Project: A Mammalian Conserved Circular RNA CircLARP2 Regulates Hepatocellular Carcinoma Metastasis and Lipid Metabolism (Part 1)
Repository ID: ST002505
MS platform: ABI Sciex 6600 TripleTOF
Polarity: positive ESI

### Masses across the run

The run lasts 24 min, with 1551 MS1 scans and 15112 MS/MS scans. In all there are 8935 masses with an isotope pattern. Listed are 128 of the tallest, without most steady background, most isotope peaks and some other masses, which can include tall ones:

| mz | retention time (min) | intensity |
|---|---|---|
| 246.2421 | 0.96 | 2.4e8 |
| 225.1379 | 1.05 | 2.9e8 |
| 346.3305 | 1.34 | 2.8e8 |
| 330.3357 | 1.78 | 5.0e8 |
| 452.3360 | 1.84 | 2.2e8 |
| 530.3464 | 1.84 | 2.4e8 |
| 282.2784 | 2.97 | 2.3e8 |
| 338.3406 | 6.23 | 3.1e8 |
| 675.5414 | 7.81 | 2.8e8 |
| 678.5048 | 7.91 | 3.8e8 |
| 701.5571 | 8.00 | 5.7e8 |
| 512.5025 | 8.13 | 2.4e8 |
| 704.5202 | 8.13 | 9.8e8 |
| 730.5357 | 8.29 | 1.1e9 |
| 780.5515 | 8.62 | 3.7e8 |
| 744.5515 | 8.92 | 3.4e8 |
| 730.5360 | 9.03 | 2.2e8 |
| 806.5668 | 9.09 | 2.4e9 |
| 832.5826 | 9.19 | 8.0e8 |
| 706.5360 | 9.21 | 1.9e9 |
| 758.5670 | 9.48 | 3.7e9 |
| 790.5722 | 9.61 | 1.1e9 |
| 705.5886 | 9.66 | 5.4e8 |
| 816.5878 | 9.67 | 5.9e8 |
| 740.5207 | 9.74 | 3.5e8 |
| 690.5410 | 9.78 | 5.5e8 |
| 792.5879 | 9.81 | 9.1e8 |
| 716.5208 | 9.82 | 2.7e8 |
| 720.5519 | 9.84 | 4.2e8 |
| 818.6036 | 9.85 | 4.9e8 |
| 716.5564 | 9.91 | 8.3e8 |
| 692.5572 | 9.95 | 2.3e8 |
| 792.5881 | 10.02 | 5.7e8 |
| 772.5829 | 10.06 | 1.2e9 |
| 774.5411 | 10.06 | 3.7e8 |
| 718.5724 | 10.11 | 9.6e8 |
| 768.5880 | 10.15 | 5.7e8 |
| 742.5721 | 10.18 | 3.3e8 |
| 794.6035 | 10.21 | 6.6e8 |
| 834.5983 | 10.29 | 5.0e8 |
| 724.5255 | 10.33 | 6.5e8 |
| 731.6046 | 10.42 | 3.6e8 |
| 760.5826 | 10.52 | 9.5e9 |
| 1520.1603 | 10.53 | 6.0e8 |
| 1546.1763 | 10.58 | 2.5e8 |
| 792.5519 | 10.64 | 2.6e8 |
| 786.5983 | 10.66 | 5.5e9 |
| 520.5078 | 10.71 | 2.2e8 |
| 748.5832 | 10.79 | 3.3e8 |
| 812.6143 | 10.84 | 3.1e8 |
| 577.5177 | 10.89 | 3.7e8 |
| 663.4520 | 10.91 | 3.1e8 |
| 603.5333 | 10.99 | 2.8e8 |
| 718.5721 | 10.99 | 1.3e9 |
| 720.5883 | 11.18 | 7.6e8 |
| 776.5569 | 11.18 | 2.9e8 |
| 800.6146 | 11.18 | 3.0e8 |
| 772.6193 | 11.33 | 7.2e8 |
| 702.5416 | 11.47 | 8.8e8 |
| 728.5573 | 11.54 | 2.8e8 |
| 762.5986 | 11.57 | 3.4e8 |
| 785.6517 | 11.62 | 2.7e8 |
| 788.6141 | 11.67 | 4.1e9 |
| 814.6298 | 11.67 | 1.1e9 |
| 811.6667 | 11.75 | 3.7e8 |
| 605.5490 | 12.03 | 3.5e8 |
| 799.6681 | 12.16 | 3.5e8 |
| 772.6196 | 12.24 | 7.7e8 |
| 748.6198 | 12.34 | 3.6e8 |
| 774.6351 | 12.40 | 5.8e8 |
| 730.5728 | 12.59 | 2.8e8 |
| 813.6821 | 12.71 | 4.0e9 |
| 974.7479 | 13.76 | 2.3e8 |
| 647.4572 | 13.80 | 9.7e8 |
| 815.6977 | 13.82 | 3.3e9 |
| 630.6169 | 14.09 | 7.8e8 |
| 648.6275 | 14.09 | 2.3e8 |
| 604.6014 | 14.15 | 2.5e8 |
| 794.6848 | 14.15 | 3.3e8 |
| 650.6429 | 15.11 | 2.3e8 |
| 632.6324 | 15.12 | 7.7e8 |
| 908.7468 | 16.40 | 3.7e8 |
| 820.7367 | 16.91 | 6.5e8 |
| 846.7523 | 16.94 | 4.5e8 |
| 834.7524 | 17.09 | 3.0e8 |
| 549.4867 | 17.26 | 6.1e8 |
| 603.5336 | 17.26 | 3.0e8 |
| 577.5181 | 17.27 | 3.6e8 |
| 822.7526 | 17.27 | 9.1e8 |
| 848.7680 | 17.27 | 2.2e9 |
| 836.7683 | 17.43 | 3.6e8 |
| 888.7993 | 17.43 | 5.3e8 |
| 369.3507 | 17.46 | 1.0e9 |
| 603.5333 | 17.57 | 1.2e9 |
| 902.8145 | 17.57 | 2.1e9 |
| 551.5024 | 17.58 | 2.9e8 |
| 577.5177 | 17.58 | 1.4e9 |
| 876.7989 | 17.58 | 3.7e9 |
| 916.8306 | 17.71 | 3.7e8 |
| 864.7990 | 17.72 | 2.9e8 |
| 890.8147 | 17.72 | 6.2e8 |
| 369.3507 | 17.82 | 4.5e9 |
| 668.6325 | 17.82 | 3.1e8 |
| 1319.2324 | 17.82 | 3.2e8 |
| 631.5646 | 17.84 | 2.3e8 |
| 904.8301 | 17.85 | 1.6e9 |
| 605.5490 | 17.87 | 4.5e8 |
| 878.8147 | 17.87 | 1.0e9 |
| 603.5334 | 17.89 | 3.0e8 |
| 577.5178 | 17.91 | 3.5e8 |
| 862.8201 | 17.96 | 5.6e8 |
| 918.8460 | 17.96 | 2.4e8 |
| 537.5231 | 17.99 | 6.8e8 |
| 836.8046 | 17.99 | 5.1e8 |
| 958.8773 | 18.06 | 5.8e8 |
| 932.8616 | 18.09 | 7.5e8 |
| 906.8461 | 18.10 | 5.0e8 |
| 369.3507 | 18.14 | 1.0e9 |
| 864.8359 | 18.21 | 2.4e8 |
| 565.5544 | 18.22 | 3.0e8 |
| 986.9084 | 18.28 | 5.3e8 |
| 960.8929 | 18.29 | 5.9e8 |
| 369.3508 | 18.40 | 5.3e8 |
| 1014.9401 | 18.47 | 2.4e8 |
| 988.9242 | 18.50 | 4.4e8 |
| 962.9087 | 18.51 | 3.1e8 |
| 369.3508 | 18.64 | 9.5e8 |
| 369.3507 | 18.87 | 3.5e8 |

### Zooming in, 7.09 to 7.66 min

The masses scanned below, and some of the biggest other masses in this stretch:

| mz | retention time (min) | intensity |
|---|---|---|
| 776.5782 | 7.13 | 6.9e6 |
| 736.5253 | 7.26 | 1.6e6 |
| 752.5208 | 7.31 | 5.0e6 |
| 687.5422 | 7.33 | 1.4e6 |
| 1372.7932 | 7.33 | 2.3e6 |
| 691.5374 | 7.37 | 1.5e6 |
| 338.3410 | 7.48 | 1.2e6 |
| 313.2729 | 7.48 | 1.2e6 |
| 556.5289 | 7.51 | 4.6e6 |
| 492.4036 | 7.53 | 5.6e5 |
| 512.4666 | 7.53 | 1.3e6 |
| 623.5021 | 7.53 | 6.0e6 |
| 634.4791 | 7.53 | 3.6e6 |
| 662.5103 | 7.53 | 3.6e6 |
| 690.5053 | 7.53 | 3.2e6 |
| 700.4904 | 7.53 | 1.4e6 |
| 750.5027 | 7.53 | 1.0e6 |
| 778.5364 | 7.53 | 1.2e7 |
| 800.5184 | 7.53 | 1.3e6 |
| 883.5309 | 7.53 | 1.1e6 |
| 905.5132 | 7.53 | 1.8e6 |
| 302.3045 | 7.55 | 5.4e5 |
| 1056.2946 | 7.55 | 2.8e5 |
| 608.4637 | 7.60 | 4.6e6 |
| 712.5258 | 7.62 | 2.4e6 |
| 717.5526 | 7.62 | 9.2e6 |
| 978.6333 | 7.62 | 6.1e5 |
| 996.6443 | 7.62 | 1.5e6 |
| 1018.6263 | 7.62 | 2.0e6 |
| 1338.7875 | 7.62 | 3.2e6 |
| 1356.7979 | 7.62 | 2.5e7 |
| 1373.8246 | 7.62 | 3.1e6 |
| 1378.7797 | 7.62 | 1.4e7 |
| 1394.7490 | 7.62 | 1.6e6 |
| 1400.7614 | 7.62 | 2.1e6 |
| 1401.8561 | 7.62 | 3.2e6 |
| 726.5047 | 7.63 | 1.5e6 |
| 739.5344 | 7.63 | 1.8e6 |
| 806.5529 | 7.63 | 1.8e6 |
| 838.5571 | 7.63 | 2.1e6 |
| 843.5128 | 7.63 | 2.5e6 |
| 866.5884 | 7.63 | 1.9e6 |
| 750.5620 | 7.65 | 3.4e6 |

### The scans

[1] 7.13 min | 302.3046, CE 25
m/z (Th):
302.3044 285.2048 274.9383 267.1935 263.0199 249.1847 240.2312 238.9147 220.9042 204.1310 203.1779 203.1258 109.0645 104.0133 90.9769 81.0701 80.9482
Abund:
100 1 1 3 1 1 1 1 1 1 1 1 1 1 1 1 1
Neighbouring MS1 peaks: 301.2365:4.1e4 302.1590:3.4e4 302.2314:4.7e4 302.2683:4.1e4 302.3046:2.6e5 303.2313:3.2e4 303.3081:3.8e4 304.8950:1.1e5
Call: Ion formula probably C18H40NO2+.

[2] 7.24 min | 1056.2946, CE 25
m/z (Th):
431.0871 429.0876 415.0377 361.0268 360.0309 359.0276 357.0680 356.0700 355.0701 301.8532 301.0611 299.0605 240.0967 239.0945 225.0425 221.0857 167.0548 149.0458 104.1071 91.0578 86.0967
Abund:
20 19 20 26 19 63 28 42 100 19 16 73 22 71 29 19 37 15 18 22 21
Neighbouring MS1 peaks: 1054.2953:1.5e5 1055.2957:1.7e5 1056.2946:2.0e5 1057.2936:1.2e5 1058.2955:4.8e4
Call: Reads as siloxane background ion. Estimated probability 0.95.

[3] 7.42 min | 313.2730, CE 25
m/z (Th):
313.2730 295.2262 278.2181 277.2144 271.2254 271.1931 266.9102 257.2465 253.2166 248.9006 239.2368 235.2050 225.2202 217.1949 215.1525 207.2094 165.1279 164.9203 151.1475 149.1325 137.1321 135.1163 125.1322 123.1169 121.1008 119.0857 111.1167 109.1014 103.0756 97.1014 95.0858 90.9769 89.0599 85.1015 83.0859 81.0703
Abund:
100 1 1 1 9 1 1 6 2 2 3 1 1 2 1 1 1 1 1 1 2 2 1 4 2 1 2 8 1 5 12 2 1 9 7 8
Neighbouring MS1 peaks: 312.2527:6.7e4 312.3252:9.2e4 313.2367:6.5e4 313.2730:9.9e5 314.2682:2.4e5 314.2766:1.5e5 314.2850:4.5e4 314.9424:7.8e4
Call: Ion formula C19H37O3+; adduct and structure open. Possibly formed in the source. Estimated probability 1.00.
Peak formulas, by exact mass: 81.0703 C6H9+ | 83.0859 C6H11+ | 85.1015 C6H13+ | 95.0858 C7H11+ | 97.1014 C7H13+ | 103.0756 C5H11O2+ | 109.1014 C8H13+ | 111.1167 C8H15+ | 119.0857 C9H11+ | 121.1008 C9H13+ | 123.1169 C9H15+ | 125.1322 C9H17+ | 135.1163 C10H15+ | 137.1321 C10H17+ | 149.1325 C11H17+ | 151.1475 C11H19+ | 165.1279 C11H17O+ | 217.1949 C16H25+ | 235.2050 C16H27O+ | 239.2368 C16H31O+ (loss of C3H6O2) | 253.2166 C16H29O2+ (loss of C3H8O) | 313.2730 C19H37O3+ precursor

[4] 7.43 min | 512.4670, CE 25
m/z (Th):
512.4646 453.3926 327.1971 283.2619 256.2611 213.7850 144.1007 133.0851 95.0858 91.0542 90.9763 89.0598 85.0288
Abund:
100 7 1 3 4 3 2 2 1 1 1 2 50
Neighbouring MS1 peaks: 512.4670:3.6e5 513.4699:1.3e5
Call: acylcarnitine; CAR 24:0; C31H61NO4; [M+H]+.
Peak formulas, by exact mass: 85.0288 C4H5O2+ | 512.4646 C31H62NO4+ precursor

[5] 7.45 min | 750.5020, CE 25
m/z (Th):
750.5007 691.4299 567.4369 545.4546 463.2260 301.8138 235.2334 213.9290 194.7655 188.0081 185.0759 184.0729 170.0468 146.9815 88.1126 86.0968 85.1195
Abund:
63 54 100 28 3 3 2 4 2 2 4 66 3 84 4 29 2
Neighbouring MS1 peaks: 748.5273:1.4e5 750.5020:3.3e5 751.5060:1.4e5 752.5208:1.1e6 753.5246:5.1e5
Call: C40H74NNaO8P+; most likely C40H74NO8P as [M+Na]+. No structure assigned. Estimated probability 0.79. Class: Glycerophospholipids.
Peak formulas, by exact mass: 86.0968 C5H12N+ | 88.1126 C5H14N+ | 146.9815 C2H5NaO4P+ | 545.4546 C33H62NaO4+ | 567.4369 C35H60NaO4+ | 691.4299 C37H65NaO8P+ (loss of C3H9N) | 750.5007 C40H74NNaO8P+ precursor

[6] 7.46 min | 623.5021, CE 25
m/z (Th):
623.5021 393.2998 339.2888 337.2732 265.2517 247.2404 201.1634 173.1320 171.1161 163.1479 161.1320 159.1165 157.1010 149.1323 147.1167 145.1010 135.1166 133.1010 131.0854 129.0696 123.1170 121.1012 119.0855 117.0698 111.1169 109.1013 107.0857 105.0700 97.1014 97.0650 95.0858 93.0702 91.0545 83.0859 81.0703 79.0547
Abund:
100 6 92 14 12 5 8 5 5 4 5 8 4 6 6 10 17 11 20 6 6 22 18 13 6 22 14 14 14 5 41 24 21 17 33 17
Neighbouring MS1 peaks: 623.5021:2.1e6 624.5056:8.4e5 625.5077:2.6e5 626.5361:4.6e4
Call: Ion formula C41H67O4+; adduct and structure open. Estimated probability 0.96. Class: Glycerolipids.
Peak formulas, by exact mass: 79.0547 C6H7+ | 81.0703 C6H9+ | 83.0859 C6H11+ | 91.0545 C7H7+ | 93.0702 C7H9+ | 95.0858 C7H11+ | 97.0650 C6H9O+ | 97.1014 C7H13+ | 105.0700 C8H9+ | 107.0857 C8H11+ | 109.1013 C8H13+ | 111.1169 C8H15+ | 117.0698 C9H9+ | 119.0855 C9H11+ | 121.1012 C9H13+ | 123.1170 C9H15+ | 129.0696 C10H9+ | 131.0854 C10H11+ | 133.1010 C10H13+ | 135.1166 C10H15+ | 145.1010 C11H13+ | 147.1167 C11H15+ | 149.1323 C11H17+ | 157.1010 C12H13+ | 159.1165 C12H15+ | 161.1320 C12H17+ | 163.1479 C12H19+ | 171.1161 C13H15+ | 173.1320 C13H17+ | 201.1634 C15H21+ | 337.2732 C21H37O3+ | 339.2888 C21H39O3+ | 393.2998 C24H41O4+ | 623.5021 C41H67O4+ precursor

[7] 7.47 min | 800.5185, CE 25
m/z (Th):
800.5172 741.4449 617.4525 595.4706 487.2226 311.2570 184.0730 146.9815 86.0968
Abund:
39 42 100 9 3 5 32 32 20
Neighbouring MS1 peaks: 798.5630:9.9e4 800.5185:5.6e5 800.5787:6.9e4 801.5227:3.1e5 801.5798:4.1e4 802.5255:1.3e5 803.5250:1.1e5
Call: C44H76NNaO8P+; most likely C44H76NO8P as [M+Na]+. No structure assigned. Estimated probability 0.91. Class: Glycerophospholipids.
Peak formulas, by exact mass: 86.0968 C5H12N+ | 146.9815 C2H5NaO4P+ | 311.2570 C17H36NaO3+ | 741.4449 C41H67NaO8P+ (loss of C3H9N) | 800.5172 C44H76NNaO8P+ precursor

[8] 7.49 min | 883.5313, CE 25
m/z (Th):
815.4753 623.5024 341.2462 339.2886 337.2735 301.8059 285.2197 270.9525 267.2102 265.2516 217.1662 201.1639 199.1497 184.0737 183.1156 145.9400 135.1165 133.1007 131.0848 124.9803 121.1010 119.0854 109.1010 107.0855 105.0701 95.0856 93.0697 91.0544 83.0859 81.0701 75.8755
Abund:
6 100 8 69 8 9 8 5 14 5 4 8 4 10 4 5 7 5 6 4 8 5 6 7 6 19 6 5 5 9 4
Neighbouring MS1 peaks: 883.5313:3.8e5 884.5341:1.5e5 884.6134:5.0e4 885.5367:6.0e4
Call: C47H80O13P+; most likely C47H79O13P as [M+H]+. No structure assigned. Estimated probability 0.95. Class: Glycerophospholipids.
Peak formulas, by exact mass: 81.0701 C6H9+ | 83.0859 C6H11+ | 91.0544 C7H7+ | 93.0697 C7H9+ | 95.0856 C7H11+ | 105.0701 C8H9+ | 107.0855 C8H11+ | 109.1010 C8H13+ | 119.0854 C9H11+ | 121.1010 C9H13+ | 131.0848 C10H11+ | 133.1007 C10H13+ | 135.1165 C10H15+ | 183.1156 C7H20O3P+ | 201.1639 C15H21+ | 267.2102 C20H27+ | 337.2735 C21H37O3+ | 339.2886 C21H39O3+ | 341.2462 C16H38O5P+

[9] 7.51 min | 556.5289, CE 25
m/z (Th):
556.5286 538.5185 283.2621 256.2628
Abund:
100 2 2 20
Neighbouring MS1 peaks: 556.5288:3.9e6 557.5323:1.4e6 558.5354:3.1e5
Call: Ion formula C34H70NO4+; adduct and structure open. Estimated probability 0.97.
Peak formulas, by exact mass: 256.2628 C16H34NO+ | 538.5185 C34H68NO3+ (loss of H2O) | 556.5286 C34H70NO4+ precursor

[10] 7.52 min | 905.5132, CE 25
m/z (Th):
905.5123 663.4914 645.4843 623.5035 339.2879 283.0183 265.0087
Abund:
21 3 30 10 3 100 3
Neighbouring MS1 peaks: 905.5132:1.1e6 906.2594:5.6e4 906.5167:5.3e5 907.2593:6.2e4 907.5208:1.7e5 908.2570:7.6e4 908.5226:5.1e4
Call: Elutes with scan 8, and together they fit one molecule, C47H79O13P, as [M+H]+ there and [M+Na]+ here. [M+Na]+ of PI 38:6, C47H79O13P. Estimated probability 0.98.
Peak formulas, by exact mass: 283.0183 C6H13NaO9P+ | 905.5123 C47H79NaO13P+ precursor

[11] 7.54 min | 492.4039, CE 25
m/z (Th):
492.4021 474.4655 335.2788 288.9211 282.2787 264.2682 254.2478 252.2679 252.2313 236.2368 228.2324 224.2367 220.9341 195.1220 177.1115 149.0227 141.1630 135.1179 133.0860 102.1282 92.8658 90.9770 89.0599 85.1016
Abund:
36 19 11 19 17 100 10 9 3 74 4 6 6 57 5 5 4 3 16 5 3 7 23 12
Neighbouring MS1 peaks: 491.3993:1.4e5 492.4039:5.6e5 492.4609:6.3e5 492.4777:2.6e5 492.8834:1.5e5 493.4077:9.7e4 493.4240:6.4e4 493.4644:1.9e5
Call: Ion formula probably C30H54NO4+. This spectrum alone may not be enough to confirm it. Estimated probability 0.53. The spectrum may be mixed.
Peak formulas, by exact mass: 85.1016 C6H13+ | 149.0227 C8H5O3+ | 224.2367 C15H30N+ | 236.2368 C16H30N+ | 252.2679 C17H34N+ | 254.2478 C16H32NO+ | 264.2682 C18H34N+ | 282.2787 C18H36NO+ | 492.4021 C30H54NO4+ precursor

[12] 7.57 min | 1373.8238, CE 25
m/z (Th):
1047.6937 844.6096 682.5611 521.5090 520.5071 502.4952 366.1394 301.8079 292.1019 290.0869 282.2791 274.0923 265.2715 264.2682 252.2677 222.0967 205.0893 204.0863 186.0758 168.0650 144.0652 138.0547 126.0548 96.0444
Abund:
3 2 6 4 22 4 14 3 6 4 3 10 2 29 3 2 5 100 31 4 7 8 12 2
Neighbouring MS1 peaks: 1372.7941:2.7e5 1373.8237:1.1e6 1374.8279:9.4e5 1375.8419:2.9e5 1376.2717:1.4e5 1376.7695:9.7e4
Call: C65H121N4O26+; most likely C65H117N3O26 as [M+NH4]+. No structure assigned. Estimated probability 0.97. Class: Sphingolipids.
Candidates for C65H117N3O26 [M+NH4]+, with the chance of each: GM2 d18:1/16:0, CCCCCCCCCCCCCC=CC(O)C(COC1OC(CO)C(OC2OC(CO)C(OC3OC(CO)C(O)C(O)C3NC(C)=O)C(OC3(C(=O)O)CC(O)C(NC(C)=O)C(C(O)C(O)CO)O3)C2O)C(O)C1O)NC(=O)CCCCCCCCCCCCCCC 0.44 | GM2 d20:1/14:0, CCCCCCCCCCCCCCCC=CC(O)C(COC1OC(CO)C(OC2OC(CO)C(OC3OC(CO)C(O)C(O)C3NC(C)=O)C(OC3(C(=O)O)CC(O)C(NC(C)=O)C(C(O)C(O)CO)O3)C2O)C(O)C1O)NC(=O)CCCCCCCCCCCCC 0.06 | not listed 0.50
Peak formulas, by exact mass: 126.0548 C6H8NO2+ | 138.0547 C7H8NO2+ | 144.0652 C6H10NO3+ | 168.0650 C8H10NO3+ | 186.0758 C8H12NO4+ | 204.0863 C8H14NO5+ | 264.2682 C18H34N+ | 274.0923 C11H16NO7+ | 290.0869 C11H16NO8+ | 366.1394 C14H24NO10+

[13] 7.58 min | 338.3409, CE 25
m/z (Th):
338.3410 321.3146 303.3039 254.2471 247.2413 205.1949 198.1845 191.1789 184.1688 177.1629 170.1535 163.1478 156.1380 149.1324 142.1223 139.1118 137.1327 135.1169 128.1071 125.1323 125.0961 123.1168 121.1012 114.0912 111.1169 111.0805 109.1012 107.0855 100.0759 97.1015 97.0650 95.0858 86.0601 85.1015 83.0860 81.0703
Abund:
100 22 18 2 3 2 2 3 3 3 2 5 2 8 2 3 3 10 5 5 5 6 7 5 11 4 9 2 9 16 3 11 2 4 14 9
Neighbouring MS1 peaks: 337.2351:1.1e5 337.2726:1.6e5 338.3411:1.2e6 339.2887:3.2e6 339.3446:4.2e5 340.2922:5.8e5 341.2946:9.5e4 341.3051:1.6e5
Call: Ion formula C22H44NO+; adduct and structure open. Estimated probability 1.00. Class: Fatty Acyls. Possibly formed in the source.
Peak formulas, by exact mass: 81.0703 C6H9+ | 83.0860 C6H11+ | 85.1015 C6H13+ | 86.0601 C4H8NO+ | 95.0858 C7H11+ | 97.0650 C6H9O+ | 97.1015 C7H13+ | 100.0759 C5H10NO+ | 107.0855 C8H11+ | 109.1012 C8H13+ | 111.0805 C7H11O+ | 111.1169 C8H15+ | 114.0912 C6H12NO+ | 121.1012 C9H13+ | 123.1168 C9H15+ | 125.0961 C8H13O+ | 125.1323 C9H17+ | 128.1071 C7H14NO+ | 135.1169 C10H15+ | 137.1327 C10H17+ | 139.1118 C9H15O+ | 142.1223 C8H16NO+ | 149.1324 C11H17+ | 156.1380 C9H18NO+ | 163.1478 C12H19+ | 170.1535 C10H20NO+ | 184.1688 C11H22NO+ | 198.1845 C12H24NO+ | 254.2471 C16H32NO+ (loss of C6H12) | 303.3039 C22H39+ (loss of H2O + NH3) | 321.3146 C22H41O+ (loss of NH3) | 338.3410 C22H44NO+ precursor

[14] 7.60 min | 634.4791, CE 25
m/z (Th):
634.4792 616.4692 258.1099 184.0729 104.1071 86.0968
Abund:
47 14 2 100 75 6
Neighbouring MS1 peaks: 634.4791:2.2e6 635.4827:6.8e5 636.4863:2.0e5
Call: C34H69NO7P+; most likely C34H68NO7P as [M+H]+. No structure assigned. Estimated probability 1.00. Class: Glycerophospholipids.
Peak formulas, by exact mass: 86.0968 C5H12N+ | 104.1071 C5H14NO+ | 184.0729 C5H15NO4P+ | 616.4692 C34H67NO6P+ (loss of H2O) | 634.4792 C34H69NO7P+ precursor

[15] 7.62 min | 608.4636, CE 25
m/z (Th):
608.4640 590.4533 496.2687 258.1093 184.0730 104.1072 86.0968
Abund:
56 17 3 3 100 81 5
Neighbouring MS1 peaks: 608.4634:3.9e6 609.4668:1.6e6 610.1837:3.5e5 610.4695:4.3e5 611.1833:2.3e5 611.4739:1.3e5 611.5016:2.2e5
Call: lysophosphatidylcholine; LPC 24:0; C32H66NO7P; [M+H]+. The spectrum gives chain length, not branching or attachment site.
Peak formulas, by exact mass: 86.0968 C5H12N+ | 104.1072 C5H14NO+ | 184.0730 C5H15NO4P+ | 590.4533 C32H65NO6P+ (loss of H2O) | 608.4640 C32H67NO7P+ precursor

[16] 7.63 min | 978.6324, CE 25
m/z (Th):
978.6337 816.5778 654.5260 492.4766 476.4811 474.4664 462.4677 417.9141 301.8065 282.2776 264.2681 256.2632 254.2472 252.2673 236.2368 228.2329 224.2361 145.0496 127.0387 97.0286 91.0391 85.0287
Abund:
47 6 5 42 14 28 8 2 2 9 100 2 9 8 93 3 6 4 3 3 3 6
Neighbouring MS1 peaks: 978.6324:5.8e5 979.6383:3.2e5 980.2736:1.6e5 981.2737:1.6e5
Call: Ion formula C50H92NO17+; adduct and structure open. Estimated probability 0.94. Class: Sphingolipids.
Peak formulas, by exact mass: 85.0287 C4H5O2+ | 236.2368 C16H30N+ | 254.2472 C16H32NO+ | 264.2681 C18H34N+ | 462.4677 C31H60NO+ | 474.4664 C32H60NO+ | 492.4766 C32H62NO2+ | 978.6337 C50H92NO17+ precursor

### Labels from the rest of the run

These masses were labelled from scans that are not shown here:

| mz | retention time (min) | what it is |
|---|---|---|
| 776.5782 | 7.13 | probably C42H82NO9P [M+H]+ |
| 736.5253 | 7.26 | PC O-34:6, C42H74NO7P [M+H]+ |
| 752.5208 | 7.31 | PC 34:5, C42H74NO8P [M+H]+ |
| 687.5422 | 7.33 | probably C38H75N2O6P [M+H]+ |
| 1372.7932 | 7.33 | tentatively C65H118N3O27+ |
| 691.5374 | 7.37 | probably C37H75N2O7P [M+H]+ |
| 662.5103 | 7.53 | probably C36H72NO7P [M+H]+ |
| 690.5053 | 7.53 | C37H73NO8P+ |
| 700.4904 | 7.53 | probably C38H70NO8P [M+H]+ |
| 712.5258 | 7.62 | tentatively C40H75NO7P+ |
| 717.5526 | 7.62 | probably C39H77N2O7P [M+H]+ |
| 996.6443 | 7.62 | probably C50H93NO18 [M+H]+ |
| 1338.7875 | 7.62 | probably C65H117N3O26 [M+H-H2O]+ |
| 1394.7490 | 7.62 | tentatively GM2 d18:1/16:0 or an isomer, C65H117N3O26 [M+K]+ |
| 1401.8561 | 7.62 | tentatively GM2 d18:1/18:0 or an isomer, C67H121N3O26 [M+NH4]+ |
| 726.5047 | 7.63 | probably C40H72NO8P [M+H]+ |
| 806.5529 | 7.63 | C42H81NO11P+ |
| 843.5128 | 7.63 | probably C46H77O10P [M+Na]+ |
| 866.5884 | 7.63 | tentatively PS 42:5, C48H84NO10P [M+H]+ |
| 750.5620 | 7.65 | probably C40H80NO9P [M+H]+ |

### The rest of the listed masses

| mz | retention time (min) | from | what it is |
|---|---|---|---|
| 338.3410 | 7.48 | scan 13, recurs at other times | C22H44NO+ (perhaps background, or a peak's tail) |
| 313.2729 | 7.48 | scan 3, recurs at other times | C19H37O3+ (perhaps background, or a peak's tail) |
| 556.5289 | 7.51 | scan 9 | C34H70NO4+ |
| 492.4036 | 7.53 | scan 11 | tentatively C30H54NO4+ (the spectrum may be mixed) |
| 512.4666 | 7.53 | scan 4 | CAR 24:0, C31H61NO4 [M+H]+ |
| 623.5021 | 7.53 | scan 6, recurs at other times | C41H67O4+ (perhaps background, or a peak's tail) |
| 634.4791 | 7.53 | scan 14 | probably C34H68NO7P [M+H]+ |
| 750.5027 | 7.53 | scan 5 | probably C40H74NO8P [M+Na]+ |
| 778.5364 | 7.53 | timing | probably [M+H]+ of the molecule that gives 800.5184 (C44H76NO8P) |
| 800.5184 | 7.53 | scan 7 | probably C44H76NO8P [M+Na]+ |
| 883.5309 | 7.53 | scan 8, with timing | probably [M+H]+ of the molecule that gives 905.5132 (PI 38:6) |
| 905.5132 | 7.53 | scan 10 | PI 38:6, C47H79O13P [M+Na]+ |
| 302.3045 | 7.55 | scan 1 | tentatively C18H40NO2+ |
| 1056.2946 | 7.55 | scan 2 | probably a siloxane background ion |
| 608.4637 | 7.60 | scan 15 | LPC 24:0, C32H66NO7P [M+H]+ |
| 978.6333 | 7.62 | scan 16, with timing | probably [M+H-H2O]+ of the molecule that gives 996.6443 (C50H93NO18) |
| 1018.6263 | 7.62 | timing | probably [M+Na]+ of the molecule that gives 996.6443 (C50H93NO18) |
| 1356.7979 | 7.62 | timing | probably [M+H]+ of the molecule that gives 1394.7490 (tentatively GM2 d18:1/16:0 or an isomer) |
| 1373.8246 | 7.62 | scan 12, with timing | probably [M+NH4]+ of the molecule that gives 1394.7490 (tentatively GM2 d18:1/16:0 or an isomer) |
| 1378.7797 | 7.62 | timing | probably [M+Na]+ of the molecule that gives 1394.7490 (tentatively GM2 d18:1/16:0 or an isomer) |
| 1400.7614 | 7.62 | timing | probably [M+2Na-H]+ of the molecule that gives 1394.7490 (tentatively GM2 d18:1/16:0 or an isomer) |
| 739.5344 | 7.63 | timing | probably [M+Na]+ of the molecule that gives 717.5526 (C39H77N2O7P) |
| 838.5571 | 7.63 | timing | probably [M+NH4]+ of the molecule that gives 843.5128 (C46H77O10P) |

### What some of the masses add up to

- At 7.53 min, 2 masses probably come from one molecule, PI 38:6 (C47H79O13P): 905.5132 [M+Na]+ and 883.5309 [M+H]+.
- At 7.53 min, 2 masses probably come from one molecule, C44H76NO8P: 800.5184 [M+Na]+ and 778.5364 [M+H]+.
- At 7.62 min, 5 masses probably come from one molecule, tentatively GM2 d18:1/16:0 or an isomer (C65H117N3O26): 1394.7490 [M+K]+, 1356.7979 [M+H]+, 1378.7797 [M+Na]+, 1373.8246 [M+NH4]+ and 1400.7614 [M+2Na-H]+.
- At 7.62 min, 2 masses probably come from one molecule, C39H77N2O7P: 717.5526 [M+H]+ and 739.5344 [M+Na]+.
- At 7.62 min, 3 masses probably come from one molecule, C50H93NO18: 996.6443 [M+H]+, 1018.6263 [M+Na]+ and 978.6333 [M+H-H2O]+.
- At 7.63 min, 2 masses probably come from one molecule, C46H77O10P: 843.5128 [M+Na]+ and 838.5571 [M+NH4]+.